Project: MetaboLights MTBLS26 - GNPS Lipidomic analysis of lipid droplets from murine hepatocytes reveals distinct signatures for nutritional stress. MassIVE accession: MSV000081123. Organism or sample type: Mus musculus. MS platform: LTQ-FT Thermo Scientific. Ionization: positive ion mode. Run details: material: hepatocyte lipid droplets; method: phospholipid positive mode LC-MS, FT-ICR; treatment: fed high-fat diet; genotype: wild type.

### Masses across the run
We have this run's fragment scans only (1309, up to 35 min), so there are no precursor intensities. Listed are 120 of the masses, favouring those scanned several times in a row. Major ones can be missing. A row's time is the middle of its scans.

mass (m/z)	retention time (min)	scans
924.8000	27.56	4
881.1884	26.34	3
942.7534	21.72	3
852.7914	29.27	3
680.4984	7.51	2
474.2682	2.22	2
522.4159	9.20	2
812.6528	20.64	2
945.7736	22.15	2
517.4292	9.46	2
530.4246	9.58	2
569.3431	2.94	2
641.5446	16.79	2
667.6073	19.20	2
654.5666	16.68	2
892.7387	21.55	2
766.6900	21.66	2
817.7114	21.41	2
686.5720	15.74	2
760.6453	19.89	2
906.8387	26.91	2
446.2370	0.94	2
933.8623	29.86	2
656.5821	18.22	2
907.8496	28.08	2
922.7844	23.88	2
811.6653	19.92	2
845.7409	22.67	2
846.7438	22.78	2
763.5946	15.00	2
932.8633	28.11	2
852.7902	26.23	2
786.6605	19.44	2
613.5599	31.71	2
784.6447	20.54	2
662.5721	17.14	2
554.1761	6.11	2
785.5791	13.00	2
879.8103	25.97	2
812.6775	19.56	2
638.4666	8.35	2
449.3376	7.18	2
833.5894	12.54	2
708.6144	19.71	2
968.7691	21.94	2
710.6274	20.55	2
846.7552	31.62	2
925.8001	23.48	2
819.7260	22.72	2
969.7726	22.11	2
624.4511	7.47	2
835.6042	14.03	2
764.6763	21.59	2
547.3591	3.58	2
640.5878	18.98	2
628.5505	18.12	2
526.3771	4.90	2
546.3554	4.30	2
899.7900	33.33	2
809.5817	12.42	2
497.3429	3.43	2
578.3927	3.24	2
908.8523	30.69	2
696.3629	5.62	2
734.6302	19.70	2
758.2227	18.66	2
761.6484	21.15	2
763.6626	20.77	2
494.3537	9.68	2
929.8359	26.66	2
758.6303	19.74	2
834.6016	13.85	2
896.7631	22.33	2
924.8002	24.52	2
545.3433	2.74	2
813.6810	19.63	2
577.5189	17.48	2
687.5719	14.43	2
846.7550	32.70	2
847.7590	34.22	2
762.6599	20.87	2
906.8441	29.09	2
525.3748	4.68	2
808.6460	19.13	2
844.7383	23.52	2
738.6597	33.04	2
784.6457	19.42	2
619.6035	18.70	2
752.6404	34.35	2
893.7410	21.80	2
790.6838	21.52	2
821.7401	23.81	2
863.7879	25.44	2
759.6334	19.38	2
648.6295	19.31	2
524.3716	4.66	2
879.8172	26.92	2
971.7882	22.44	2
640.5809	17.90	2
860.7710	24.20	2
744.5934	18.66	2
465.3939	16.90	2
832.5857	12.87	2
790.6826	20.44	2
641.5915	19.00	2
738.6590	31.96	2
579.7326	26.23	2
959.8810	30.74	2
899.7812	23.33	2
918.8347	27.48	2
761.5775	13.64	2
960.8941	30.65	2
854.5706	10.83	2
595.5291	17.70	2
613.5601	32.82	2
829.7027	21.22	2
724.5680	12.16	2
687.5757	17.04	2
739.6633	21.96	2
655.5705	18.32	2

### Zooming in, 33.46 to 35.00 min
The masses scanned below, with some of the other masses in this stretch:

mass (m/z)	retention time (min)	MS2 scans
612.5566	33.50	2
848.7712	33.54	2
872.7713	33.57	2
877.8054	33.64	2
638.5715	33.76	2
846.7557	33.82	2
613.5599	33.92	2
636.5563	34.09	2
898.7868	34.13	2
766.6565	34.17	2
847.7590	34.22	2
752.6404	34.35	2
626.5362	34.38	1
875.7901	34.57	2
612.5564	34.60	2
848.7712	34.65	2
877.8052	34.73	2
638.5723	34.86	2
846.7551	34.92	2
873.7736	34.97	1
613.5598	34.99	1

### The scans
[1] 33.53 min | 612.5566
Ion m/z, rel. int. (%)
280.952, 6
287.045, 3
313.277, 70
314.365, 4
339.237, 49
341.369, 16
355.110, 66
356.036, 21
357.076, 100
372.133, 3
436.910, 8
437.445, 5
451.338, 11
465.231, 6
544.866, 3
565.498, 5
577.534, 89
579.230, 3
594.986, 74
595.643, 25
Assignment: Tentative composition C37H74NO5+. Much of the strong signal is not assigned to this ion.

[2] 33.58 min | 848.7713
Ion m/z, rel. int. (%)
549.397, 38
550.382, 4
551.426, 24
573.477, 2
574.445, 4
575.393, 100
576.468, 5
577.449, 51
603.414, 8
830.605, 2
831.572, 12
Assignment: Tentative composition C53H102NO6+. This scan alone may not settle the call. Much of the strong signal is not assigned to this ion.

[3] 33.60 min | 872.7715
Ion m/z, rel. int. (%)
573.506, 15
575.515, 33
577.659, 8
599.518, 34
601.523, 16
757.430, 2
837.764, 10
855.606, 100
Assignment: Tentative composition C55H102NO6+. Much of the strong signal is not assigned to this ion.

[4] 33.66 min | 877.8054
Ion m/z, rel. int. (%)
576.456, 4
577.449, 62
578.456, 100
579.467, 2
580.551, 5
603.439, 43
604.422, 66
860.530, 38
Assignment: Tentative composition C55H106NO6+. What was isolated is the M+1 isotope of that ion.

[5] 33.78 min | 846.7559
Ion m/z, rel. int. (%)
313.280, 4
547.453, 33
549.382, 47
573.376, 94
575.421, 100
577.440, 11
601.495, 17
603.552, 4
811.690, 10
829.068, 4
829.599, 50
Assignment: Tentative composition C53H100NO6+. Much of the strong signal is not assigned to this ion.

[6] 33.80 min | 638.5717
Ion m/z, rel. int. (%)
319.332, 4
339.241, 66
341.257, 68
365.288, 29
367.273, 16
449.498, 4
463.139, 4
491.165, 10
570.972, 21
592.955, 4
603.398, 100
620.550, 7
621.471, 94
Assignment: Tentative composition C39H76NO5+. This scan alone may not settle the call. Much of the strong signal is not assigned to this ion.

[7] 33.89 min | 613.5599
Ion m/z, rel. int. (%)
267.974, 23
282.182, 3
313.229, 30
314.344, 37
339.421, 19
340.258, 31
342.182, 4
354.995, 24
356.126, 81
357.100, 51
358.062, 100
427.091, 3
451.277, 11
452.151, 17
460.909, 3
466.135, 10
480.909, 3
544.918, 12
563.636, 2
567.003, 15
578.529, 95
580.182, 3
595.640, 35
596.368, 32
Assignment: Tentative composition C37H74NO5+. What was isolated is the M+1 isotope of that ion.

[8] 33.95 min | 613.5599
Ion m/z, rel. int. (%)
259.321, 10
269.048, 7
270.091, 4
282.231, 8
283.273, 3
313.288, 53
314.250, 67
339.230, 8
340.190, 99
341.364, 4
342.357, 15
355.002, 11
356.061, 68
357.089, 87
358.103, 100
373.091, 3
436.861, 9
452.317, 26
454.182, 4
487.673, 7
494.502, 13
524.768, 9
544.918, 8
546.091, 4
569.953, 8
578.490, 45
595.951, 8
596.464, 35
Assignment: Tentative composition C37H74NO5+. What was isolated is the M+1 isotope of that ion.

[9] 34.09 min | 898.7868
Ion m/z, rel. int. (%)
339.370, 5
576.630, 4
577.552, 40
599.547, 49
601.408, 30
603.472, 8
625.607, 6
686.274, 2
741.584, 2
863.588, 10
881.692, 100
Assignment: The ion is C57H104NO6+. This scan alone may not settle the call. Much of the strong signal is not assigned to this ion.

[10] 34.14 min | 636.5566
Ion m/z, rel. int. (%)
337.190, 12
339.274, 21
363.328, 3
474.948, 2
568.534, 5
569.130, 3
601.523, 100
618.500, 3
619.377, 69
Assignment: Tentative composition C39H74NO5+. (p = 0.74).
Peaks:
  m/z 601.523 C39H69O4+ loss of H2O + NH3
  m/z 568.534 C35H70NO4+ loss of C4H4O

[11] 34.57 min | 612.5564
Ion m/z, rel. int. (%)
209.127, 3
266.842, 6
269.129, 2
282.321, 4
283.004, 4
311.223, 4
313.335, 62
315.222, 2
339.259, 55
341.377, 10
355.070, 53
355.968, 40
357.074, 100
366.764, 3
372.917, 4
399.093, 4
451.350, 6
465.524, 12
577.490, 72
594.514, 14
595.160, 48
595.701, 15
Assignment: Tentative composition C37H74NO5+. This scan alone may not settle the call. Much of the strong signal is not assigned to this ion.

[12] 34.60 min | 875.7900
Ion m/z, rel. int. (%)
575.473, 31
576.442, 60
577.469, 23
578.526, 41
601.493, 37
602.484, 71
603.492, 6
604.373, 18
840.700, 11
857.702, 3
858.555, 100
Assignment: Tentative composition C55H104NO6+. What was isolated is the M+1 isotope of that ion.

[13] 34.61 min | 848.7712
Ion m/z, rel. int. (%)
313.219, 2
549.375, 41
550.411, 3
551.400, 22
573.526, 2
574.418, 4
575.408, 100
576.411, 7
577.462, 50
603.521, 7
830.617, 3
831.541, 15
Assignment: Tentative composition C53H102NO6+. This scan alone may not settle the call. Much of the strong signal is not assigned to this ion.

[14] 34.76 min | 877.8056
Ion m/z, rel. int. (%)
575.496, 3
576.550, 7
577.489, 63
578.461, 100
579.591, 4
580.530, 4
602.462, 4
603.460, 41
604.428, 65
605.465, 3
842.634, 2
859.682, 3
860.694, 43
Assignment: Tentative composition C55H106NO6+. What was isolated is the M+1 isotope of that ion.

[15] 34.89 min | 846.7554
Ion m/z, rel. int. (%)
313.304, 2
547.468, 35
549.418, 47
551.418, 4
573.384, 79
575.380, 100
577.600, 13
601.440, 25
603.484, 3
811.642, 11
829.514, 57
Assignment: Tentative composition C53H100NO6+. Much of the strong signal is not assigned to this ion.

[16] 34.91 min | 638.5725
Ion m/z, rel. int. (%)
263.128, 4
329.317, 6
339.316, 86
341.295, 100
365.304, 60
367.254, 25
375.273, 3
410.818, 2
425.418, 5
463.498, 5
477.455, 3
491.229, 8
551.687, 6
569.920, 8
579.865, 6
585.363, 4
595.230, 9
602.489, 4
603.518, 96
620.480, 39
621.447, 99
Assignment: Tentative composition C39H76NO5+.

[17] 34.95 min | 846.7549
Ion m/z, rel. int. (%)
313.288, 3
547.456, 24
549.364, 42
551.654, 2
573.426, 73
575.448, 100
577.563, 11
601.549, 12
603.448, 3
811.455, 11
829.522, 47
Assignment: Tentative composition C53H100NO6+. This scan alone may not settle the call. Much of the strong signal is not assigned to this ion.

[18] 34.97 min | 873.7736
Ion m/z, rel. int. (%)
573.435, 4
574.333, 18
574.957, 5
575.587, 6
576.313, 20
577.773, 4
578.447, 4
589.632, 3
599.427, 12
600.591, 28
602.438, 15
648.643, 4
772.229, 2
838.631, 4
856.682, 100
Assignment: Tentative composition C55H102NO6+. What was isolated is the M+1 isotope of that ion.

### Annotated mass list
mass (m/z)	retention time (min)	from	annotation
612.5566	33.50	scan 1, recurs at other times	tentatively C37H74NO5+ (the spectrum may be mixed) (perhaps background, or a peak's tail)
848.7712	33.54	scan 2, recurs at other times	tentatively C53H102NO6+ (the spectrum may be mixed) (perhaps background, or a peak's tail)
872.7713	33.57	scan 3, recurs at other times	tentatively C55H102NO6+ (the spectrum may be mixed) (perhaps background, or a peak's tail)
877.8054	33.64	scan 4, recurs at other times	perhaps an isotope peak of C55H106NO6+ (perhaps background, or a peak's tail)
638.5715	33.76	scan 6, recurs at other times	tentatively C39H76NO5+ (the spectrum may be mixed) (perhaps background, or a peak's tail)
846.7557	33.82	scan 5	tentatively C53H100NO6+ (the spectrum may be mixed)
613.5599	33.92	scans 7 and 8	perhaps an isotope peak of C37H74NO5+
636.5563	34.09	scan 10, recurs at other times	tentatively C39H74NO5+ (perhaps background, or a peak's tail)
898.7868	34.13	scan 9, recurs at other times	probably C57H104NO6+ (the spectrum may be mixed) (perhaps background, or a peak's tail)
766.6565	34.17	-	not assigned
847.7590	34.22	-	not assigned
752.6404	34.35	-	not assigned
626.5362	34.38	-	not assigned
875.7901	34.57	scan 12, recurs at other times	perhaps an isotope peak of C55H104NO6+ (perhaps background, or a peak's tail)
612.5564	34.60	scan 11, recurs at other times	tentatively C37H74NO5+ (the spectrum may be mixed) (perhaps background, or a peak's tail)
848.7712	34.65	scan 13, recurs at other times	tentatively C53H102NO6+ (the spectrum may be mixed) (perhaps background, or a peak's tail)
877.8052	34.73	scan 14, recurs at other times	perhaps an isotope peak of C55H106NO6+ (perhaps background, or a peak's tail)
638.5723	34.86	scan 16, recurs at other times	tentatively C39H76NO5+ (perhaps background, or a peak's tail)
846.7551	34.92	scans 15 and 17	tentatively C53H100NO6+ (the spectrum may be mixed)
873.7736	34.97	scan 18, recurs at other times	perhaps an isotope peak of C55H102NO6+ (perhaps background, or a peak's tail)
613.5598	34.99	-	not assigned